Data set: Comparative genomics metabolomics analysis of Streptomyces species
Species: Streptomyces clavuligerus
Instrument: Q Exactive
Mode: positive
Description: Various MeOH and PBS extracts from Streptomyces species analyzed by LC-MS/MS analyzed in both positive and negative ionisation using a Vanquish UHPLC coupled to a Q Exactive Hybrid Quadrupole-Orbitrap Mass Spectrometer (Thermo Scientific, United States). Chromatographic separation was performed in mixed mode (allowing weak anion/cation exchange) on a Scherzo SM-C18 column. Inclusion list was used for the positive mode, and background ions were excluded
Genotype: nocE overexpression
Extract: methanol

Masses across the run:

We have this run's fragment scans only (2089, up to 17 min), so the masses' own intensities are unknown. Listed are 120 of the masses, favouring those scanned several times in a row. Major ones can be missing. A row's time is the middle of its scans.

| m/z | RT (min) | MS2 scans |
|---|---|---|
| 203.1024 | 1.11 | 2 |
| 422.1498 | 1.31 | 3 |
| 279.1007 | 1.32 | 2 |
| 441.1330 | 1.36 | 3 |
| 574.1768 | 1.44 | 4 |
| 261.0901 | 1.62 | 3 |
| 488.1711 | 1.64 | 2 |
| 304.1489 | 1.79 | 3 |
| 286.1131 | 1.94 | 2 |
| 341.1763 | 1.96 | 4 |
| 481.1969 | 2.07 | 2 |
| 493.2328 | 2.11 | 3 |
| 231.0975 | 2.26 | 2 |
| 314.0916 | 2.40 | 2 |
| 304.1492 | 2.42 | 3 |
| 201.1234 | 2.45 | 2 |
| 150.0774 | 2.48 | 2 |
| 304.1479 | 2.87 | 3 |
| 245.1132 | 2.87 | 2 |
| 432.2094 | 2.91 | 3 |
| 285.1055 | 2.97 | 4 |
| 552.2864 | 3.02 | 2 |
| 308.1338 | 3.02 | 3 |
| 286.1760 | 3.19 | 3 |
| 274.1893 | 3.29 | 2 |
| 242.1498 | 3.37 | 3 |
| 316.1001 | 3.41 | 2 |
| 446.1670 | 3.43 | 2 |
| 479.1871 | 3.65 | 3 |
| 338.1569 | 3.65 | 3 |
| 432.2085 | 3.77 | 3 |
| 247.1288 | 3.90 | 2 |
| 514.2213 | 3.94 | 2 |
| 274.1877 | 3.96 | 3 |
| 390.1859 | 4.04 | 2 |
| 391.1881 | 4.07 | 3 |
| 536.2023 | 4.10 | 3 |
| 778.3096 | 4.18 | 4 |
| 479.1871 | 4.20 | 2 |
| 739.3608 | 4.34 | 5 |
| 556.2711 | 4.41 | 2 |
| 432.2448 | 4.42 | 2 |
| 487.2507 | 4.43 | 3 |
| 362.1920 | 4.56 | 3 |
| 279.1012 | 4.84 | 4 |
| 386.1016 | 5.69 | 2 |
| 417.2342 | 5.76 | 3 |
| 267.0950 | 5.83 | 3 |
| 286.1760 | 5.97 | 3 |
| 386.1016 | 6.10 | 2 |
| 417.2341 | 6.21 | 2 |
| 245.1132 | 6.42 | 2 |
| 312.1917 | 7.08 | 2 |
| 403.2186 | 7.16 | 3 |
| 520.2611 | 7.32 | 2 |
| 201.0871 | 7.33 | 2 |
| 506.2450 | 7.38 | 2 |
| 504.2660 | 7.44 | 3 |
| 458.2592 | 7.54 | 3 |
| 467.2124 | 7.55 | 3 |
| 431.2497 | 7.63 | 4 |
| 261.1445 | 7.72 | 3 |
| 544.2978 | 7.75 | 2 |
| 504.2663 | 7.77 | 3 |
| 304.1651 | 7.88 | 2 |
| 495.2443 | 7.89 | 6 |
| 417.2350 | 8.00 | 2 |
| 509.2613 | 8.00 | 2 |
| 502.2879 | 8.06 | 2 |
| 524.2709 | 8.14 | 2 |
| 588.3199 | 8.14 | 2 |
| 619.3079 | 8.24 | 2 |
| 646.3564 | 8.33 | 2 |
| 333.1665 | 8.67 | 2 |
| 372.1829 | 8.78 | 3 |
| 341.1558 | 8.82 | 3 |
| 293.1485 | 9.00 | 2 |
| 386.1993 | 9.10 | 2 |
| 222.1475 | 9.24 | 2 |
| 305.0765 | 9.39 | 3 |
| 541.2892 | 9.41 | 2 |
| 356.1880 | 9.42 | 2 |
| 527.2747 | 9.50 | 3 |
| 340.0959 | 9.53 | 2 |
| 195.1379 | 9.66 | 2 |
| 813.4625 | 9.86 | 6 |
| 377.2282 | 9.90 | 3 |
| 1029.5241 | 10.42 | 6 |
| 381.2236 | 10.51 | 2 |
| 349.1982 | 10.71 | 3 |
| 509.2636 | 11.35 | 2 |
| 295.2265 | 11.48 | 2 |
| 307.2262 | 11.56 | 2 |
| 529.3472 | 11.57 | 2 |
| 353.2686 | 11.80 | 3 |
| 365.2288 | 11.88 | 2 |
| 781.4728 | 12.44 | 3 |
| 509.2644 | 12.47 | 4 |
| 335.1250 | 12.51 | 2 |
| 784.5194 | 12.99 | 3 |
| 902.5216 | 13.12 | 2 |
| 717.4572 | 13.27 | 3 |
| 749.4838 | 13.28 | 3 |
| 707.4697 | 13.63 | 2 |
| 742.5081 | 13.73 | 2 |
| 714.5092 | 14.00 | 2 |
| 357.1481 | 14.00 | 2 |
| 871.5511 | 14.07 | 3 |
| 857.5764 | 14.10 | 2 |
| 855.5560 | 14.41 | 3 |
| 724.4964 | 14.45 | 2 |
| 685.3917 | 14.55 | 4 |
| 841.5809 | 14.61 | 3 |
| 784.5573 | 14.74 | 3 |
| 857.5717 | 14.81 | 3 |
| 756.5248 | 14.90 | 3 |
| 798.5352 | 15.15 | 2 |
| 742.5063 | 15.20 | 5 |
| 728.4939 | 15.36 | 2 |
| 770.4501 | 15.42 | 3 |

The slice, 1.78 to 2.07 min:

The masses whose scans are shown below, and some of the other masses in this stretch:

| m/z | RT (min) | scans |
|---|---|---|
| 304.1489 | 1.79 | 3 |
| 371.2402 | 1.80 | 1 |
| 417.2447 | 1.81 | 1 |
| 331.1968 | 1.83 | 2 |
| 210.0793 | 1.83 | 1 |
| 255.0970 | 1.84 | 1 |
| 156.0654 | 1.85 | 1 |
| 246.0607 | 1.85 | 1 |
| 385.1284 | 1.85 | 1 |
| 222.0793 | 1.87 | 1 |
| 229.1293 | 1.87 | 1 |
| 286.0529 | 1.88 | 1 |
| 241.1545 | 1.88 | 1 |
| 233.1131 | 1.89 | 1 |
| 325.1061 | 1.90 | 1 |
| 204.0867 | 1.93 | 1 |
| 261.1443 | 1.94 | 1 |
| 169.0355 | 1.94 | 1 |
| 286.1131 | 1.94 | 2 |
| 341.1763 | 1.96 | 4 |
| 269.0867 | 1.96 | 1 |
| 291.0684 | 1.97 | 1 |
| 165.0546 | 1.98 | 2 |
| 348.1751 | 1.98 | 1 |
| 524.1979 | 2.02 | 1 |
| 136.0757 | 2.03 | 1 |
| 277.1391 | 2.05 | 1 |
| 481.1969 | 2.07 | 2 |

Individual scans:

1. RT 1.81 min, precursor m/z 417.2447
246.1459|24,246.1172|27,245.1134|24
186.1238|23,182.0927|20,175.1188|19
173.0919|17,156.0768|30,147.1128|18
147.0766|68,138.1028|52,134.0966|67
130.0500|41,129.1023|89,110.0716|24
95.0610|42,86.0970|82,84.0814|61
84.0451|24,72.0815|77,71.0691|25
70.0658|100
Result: Best ion formula, uncertain: C17H33N6O6+. This scan alone may not settle the call. Estimated probability 0.69.
Annotated peaks: 70.0658 C4H8N+; 72.0815 C4H10N+; 84.0451 C4H6NO+; 84.0814 C5H10N+; 86.0970 C5H12N+; 95.0610 C5H7N2+; 110.0716 C5H8N3+; 129.1023 C6H13N2O+; 130.0500 C5H8NO3+; 134.0966 C9H12N+; 138.1028 C7H12N3+; 147.0766 C5H11N2O3+; 147.1128 C6H15N2O2+; 156.0768 C6H10N3O2+; 173.0919 C7H13N2O3+; 175.1188 C6H15N4O2+; 182.0927 C8H12N3O2+; 186.1238 C8H16N3O2+; 245.1134 C10H17N2O5+; 246.1459 C10H20N3O4+
Possible structures for C17H32N6O6 [M+H]+ (probability): glutamylisoleucylarginine, CCC(C)C(NC(=O)C(N)CCC(=O)O)C(=O)NC(CCCN=C(N)N)C(=O)O 0.21; other 0.79

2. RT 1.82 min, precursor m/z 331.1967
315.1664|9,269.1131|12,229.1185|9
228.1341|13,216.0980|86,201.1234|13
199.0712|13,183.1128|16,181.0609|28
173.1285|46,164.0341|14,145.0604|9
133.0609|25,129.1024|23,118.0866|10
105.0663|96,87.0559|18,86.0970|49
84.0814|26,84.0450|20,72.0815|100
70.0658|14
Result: By mass alone: 173.1285 C8H17N2O2+, 129.1024 C6H13N2O+, 118.0866 C5H12NO2+, 105.0663 C3H9N2O2+, 87.0559 C3H7N2O+, 86.0970 C5H12N+, 84.0814 C5H10N+, 84.0450 C4H6NO+, 72.0815 C4H10N+, 70.0658 C4H8N+. Often a marker: 86.0970 (leucine or isoleucine immonium), 84.0814 (lysine or pipecolate immonium), 84.0450 (glutamate or glutamine fragment); isomers are possible.

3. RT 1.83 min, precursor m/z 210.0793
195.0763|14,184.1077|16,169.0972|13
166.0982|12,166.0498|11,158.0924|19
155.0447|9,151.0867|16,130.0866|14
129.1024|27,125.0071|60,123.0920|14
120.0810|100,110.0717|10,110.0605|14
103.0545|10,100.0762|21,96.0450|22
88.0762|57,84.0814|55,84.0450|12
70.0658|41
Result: The ion is C7H16NO4S+. This scan alone may not settle the call.

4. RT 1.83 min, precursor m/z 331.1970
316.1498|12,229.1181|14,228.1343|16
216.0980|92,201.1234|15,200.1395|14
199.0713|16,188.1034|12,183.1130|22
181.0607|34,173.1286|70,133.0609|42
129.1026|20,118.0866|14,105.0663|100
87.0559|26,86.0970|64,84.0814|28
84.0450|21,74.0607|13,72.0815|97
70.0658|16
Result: Ranked ion formulas (unconfirmed): C14H27N4O5+, score 0.32. By mass alone: 173.1286 C8H17N2O2+, 129.1026 C6H13N2O+, 118.0866 C5H12NO2+, 105.0663 C3H9N2O2+, 87.0559 C3H7N2O+, 86.0970 C5H12N+, 84.0814 C5H10N+, 84.0450 C4H6NO+, 74.0607 C3H8NO+, 72.0815 C4H10N+, 70.0658 C4H8N+. Often a marker: 86.0970 (leucine or isoleucine immonium), 84.0814 (lysine or pipecolate immonium), 84.0450 (glutamate or glutamine fragment); isomers are possible.

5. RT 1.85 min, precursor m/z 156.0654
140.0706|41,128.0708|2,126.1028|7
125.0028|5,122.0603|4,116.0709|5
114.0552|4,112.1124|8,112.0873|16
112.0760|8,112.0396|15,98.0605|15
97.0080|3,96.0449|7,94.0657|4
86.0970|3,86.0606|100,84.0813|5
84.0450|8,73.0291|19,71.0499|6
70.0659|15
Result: The ion is C7H10NO3+. Estimated probability 1.00.
Annotated peaks: 70.0659 C4H8N+ loss of C3H2O3; 71.0499 C4H7O+ loss of C3H3NO2; 73.0291 C3H5O2+ loss of C4H5NO; 84.0450 C4H6NO+ loss of C3H4O2; 84.0813 C5H10N+ loss of C2O3; 86.0606 C4H8NO+ loss of C3H2O2; 96.0449 C5H6NO+ loss of C2H4O2; 98.0605 C5H8NO+ loss of C2H2O2; 112.0396 C5H6NO2+ loss of C2H4O; 112.0760 C6H10NO+ loss of CO2; 114.0552 C5H8NO2+ loss of C2H2O

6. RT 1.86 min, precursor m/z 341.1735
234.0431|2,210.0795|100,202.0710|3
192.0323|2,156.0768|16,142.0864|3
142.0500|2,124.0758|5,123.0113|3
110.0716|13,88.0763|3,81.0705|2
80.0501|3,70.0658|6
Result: Ranked ion formulas (unconfirmed): C16H26ClN4O2+, score 0.12. By mass alone: 156.0768 C6H10N3O2+, 110.0716 C5H8N3+, 70.0658 C4H8N+.

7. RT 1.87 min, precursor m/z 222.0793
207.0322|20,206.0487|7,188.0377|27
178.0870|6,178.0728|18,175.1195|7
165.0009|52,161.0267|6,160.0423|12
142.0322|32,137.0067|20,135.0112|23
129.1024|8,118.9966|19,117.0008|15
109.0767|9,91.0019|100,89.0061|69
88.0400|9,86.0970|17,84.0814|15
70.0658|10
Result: By mass alone: 109.0767 C6H9N2+, 88.0400 C3H6NO2+, 86.0970 C5H12N+, 84.0814 C5H10N+, 70.0658 C4H8N+. Often a marker: 86.0970 (leucine or isoleucine immonium); isomers are possible.

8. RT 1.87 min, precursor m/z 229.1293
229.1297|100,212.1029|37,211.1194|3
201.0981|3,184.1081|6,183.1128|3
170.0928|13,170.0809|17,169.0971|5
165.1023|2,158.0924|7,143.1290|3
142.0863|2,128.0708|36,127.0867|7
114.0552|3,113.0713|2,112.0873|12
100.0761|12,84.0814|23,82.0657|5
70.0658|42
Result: Ion C9H17N4O3+, likely [M+H]+ of C9H16N4O3; structure open. Estimated probability 0.77. Class: Carboxylic acids and derivatives.
Annotated peaks: 70.0658 C4H8N+; 82.0657 C5H8N+; 84.0814 C5H10N+; 100.0761 C5H10NO+; 112.0873 C5H10N3+; 113.0713 C5H9N2O+; 114.0552 C5H8NO2+; 127.0867 C6H11N2O+; 128.0708 C6H10NO2+; 142.0863 C7H12NO2+ loss of C2H5N3O; 143.1290 C6H15N4+ loss of C3H2O3; 158.0924 C6H12N3O2+ loss of C3H5NO; 169.0971 C8H13N2O2+ loss of CH4N2O; 170.0809 C8H12NO3+ loss of CH5N3; 170.0928 C7H12N3O2+ loss of C2H5NO; 184.1081 C8H14N3O2+ loss of CH3NO; 201.0981 C7H13N4O3+ loss of C2H4; 211.1194 C9H15N4O2+ loss of H2O; 212.1029 C9H14N3O3+ loss of NH3; 229.1297 C9H17N4O3+ precursor

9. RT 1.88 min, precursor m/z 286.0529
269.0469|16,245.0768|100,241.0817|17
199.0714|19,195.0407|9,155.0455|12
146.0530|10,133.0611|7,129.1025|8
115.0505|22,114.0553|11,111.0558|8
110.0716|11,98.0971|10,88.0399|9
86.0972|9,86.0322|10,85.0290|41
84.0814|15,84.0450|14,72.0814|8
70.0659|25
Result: By mass alone: 114.0553 C5H8NO2+, 88.0399 C3H6NO2+, 85.0290 C4H5O2+, 84.0814 C5H10N+, 84.0450 C4H6NO+, 72.0814 C4H10N+. Often a marker: 84.0814 (lysine or pipecolate immonium); isomers are possible.

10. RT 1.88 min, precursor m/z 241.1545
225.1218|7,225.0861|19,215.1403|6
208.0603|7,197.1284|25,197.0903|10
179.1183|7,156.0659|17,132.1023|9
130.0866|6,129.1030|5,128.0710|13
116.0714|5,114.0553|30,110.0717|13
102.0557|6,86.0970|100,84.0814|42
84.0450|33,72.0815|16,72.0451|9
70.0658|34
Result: Best ion formula, uncertain: C12H21N2O3+. Estimated probability 0.87.
Annotated peaks: 70.0658 C4H8N+; 72.0451 C3H6NO+; 72.0815 C4H10N+; 84.0450 C4H6NO+; 84.0814 C5H10N+; 86.0970 C5H12N+; 102.0557 C4H8NO2+; 114.0553 C5H8NO2+; 116.0714 C5H10NO2+; 128.0710 C6H10NO2+; 129.1030 C6H13N2O+; 130.0866 C6H12NO2+; 132.1023 C6H14NO2+; 156.0659 C7H10NO3+ loss of C5H11N; 179.1183 C10H15N2O+ loss of C2H6O2; 197.1284 C10H17N2O2+ loss of C2H4O; 215.1403 C10H19N2O3+ loss of C2H2

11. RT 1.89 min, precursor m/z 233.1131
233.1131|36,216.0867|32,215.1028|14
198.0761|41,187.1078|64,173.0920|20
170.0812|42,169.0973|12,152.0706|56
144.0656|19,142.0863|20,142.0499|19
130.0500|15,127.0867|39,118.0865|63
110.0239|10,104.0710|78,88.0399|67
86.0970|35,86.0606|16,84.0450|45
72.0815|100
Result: Ion C9H17N2O5+, likely [M+H]+ of C9H16N2O5; structure open. Estimated probability 0.98.
Annotated peaks: 72.0815 C4H10N+; 84.0450 C4H6NO+; 86.0606 C4H8NO+; 86.0970 C5H12N+; 88.0399 C3H6NO2+; 104.0710 C4H10NO2+; 110.0239 C5H4NO2+; 118.0865 C5H12NO2+; 127.0867 C6H11N2O+; 130.0500 C5H8NO3+; 142.0499 C6H8NO3+ loss of C3H9NO2; 142.0863 C7H12NO2+ loss of C2H5NO3; 144.0656 C6H10NO3+ loss of C3H7NO2; 152.0706 C8H10NO2+; 169.0973 C8H13N2O2+ loss of CH2O2 + H2O; 170.0812 C8H12NO3+ loss of CH5NO2; 173.0920 C7H13N2O3+ loss of C2H4O2; 187.1078 C8H15N2O3+ loss of CH2O2; 198.0761 C9H12NO4+ loss of H2O + NH3; 215.1028 C9H15N2O4+ loss of H2O; 216.0867 C9H14NO5+ loss of NH3; 233.1131 C9H17N2O5+ precursor

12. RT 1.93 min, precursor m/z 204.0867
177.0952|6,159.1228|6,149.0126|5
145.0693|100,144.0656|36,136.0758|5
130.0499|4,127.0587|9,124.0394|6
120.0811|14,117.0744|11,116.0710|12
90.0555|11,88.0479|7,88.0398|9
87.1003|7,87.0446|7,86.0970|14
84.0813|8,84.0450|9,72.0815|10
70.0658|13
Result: Ion C8H14NO5+, likely [M+H]+ of C8H13NO5; structure open.

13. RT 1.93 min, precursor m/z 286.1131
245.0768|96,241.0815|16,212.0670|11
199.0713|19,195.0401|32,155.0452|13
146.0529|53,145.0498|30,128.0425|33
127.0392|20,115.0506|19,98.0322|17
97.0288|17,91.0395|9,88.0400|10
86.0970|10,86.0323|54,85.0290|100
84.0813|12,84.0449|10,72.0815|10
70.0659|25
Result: Best ion formula, uncertain: C9H20NO9+. This ion alone may not settle the call. Much of the strong signal is not assigned to this ion.

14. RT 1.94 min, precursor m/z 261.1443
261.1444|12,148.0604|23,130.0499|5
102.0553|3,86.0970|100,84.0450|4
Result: [M+H]+ of C11H20N2O5; probably Leu-Glu, CC(C)CC(N)C(=O)NC(CCC(=O)O)C(=O)O or a near isomer. Estimated probability 0.74.
Annotated peaks: 84.0450 C4H6NO+; 86.0970 C5H12N+; 130.0499 C5H8NO3+; 148.0604 C5H10NO4+; 261.1444 C11H21N2O5+ precursor

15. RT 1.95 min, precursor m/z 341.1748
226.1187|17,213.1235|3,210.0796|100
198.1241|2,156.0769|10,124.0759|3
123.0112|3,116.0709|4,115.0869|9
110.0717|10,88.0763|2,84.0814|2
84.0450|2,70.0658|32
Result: By mass alone: 156.0769 C6H10N3O2+, 115.0869 C5H11N2O+, 110.0717 C5H8N3+, 70.0658 C4H8N+. Often a marker: 70.0658 (proline immonium); isomers are possible.

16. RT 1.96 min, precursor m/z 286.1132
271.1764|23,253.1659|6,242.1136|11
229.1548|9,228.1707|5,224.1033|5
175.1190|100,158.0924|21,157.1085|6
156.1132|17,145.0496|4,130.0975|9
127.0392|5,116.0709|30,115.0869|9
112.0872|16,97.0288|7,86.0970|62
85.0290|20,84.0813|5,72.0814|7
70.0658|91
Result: The ion is C9H20NO9+. This ion alone may not settle the call. Estimated probability 0.95.
Annotated peaks: 85.0290 C4H5O2+; 97.0288 C5H5O2+; 127.0392 C6H7O3+

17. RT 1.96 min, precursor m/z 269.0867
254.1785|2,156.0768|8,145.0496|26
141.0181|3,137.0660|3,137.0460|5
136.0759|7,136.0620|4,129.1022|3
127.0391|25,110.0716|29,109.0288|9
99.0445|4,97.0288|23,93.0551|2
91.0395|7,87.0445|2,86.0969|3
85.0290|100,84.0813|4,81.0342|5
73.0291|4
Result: Ion C9H17O9+, likely [M+H]+ of C9H16O9; structure open. Estimated probability 0.99.
Annotated peaks: 81.0342 C5H5O+; 85.0290 C4H5O2+; 91.0395 C3H7O3+; 97.0288 C5H5O2+; 99.0445 C5H7O2+; 109.0288 C6H5O2+; 127.0391 C6H7O3+; 145.0496 C6H9O4+

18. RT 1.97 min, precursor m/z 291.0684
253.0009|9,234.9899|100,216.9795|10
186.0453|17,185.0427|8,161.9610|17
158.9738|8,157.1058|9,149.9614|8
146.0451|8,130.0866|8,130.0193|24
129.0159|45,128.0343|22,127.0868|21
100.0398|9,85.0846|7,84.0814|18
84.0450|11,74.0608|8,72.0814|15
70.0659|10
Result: Appears at about the same time as scan 17, and together they fit one molecule, C9H16O9, as [M+H]+ there and [M+Na]+ here. From this scan alone: Neutral losses: C6H10O5 to 129.0159. By mass alone: 146.0451 C5H8NO4+, 128.0343 C5H6NO3+, 127.0868 C6H11N2O+, 84.0814 C5H10N+, 84.0450 C4H6NO+, 74.0608 C3H8NO+, 72.0814 C4H10N+, 70.0659 C4H8N+. Often a marker: 84.0814 (lysine or pipecolate immonium); isomers are possible.

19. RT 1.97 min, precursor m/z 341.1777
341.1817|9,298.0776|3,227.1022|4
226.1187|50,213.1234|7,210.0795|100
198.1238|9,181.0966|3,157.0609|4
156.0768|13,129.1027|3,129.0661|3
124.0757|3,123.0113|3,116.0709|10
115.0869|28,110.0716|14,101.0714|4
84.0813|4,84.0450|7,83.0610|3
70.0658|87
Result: By mass alone: 156.0768 C6H10N3O2+, 116.0709 C5H10NO2+, 115.0869 C5H11N2O+, 110.0716 C5H8N3+, 84.0450 C4H6NO+, 70.0658 C4H8N+. Often a marker: 70.0658 (proline immonium); isomers are possible.

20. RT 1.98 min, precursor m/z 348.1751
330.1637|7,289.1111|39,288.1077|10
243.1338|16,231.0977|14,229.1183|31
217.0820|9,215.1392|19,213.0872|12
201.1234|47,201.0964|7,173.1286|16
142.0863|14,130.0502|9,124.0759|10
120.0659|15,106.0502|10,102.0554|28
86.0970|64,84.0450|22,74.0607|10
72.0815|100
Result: Ion C14H26N3O7+, likely [M+H]+ of C14H25N3O7; structure open. Estimated probability 0.96. Class: Polypeptides.
Annotated peaks: 72.0815 C4H10N+; 74.0607 C3H8NO+; 84.0450 C4H6NO+; 86.0970 C5H12N+; 102.0554 C4H8NO2+; 106.0502 C3H8NO3+; 120.0659 C4H10NO3+; 124.0759 C7H10NO+; 130.0502 C5H8NO3+; 142.0863 C7H12NO2+; 173.1286 C8H17N2O2+; 201.1234 C9H17N2O3+; 213.0872 C9H13N2O4+; 215.1392 C10H19N2O3+; 217.0820 C8H13N2O5+; 229.1183 C10H17N2O4+; 231.0977 C9H15N2O5+; 243.1338 C11H19N2O4+; 288.1077 C12H18NO7+ loss of C2H8N2

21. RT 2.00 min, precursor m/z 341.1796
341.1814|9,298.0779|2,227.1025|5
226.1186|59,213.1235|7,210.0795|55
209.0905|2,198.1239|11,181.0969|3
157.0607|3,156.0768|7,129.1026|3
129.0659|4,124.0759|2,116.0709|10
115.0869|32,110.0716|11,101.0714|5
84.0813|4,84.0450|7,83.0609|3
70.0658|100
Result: By mass alone: 156.0768 C6H10N3O2+, 116.0709 C5H10NO2+, 115.0869 C5H11N2O+, 110.0716 C5H8N3+, 101.0714 C4H9N2O+, 84.0450 C4H6NO+, 70.0658 C4H8N+. Often a marker: 70.0658 (proline immonium); isomers are possible.

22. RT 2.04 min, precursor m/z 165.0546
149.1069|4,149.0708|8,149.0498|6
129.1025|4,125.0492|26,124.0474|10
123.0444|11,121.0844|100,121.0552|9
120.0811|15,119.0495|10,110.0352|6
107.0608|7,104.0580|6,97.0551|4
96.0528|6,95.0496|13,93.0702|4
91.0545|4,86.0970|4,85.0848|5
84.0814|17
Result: Neutral losses: C2H2O to 123.0444, CH2O2 to 119.0495. By mass alone: 123.0444 C7H7O2+, 110.0352 C4H4N3O+, 107.0608 C6H7N2+, 95.0496 C6H7O+.

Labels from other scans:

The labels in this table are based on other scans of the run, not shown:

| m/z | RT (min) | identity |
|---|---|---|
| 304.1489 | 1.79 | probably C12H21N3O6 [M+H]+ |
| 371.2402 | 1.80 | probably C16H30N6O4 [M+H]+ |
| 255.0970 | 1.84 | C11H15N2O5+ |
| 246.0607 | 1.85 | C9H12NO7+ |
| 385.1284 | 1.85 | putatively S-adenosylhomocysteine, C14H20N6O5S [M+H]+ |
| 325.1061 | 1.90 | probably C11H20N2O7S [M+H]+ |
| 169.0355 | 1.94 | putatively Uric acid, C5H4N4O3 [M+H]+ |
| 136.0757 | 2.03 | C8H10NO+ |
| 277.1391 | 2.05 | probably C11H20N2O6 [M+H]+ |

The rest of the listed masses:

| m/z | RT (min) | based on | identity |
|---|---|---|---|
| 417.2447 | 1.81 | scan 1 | tentatively C17H33N6O6+ |
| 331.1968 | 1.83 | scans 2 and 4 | unknown |
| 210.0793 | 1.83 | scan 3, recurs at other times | probably C7H16NO4S+ (perhaps background, or a peak's tail) |
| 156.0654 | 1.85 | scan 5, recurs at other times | C7H10NO3+ (perhaps background, or a peak's tail) |
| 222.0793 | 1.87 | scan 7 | unknown |
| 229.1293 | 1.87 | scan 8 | probably C9H16N4O3 [M+H]+ |
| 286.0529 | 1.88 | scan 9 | unknown |
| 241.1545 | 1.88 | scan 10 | tentatively C12H21N2O3+ |
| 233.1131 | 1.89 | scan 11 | probably C9H16N2O5 [M+H]+ |
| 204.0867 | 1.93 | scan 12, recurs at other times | probably C8H13NO5 [M+H]+ (perhaps background, or a peak's tail) |
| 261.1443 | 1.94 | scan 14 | likely Leu-Glu or an isomer, C11H20N2O5 [M+H]+ |
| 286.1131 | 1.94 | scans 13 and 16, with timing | probably [M+NH4]+ of the molecule that gives 269.0867 (C9H16O9) |
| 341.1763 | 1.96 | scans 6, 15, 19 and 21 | unknown |
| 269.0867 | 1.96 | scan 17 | probably C9H16O9 [M+H]+ |
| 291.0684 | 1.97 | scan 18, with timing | probably [M+Na]+ of the molecule that gives 269.0867 (C9H16O9) |
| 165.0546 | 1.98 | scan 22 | unknown |
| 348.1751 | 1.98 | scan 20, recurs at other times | probably C14H25N3O7 [M+H]+ (perhaps background, or a peak's tail) |
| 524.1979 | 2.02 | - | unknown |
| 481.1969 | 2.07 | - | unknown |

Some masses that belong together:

- At 1.96 min, 3 masses probably come from one molecule, C9H16O9: 269.0867 [M+H]+, 291.0684 [M+Na]+ and 286.1131 [M+NH4]+.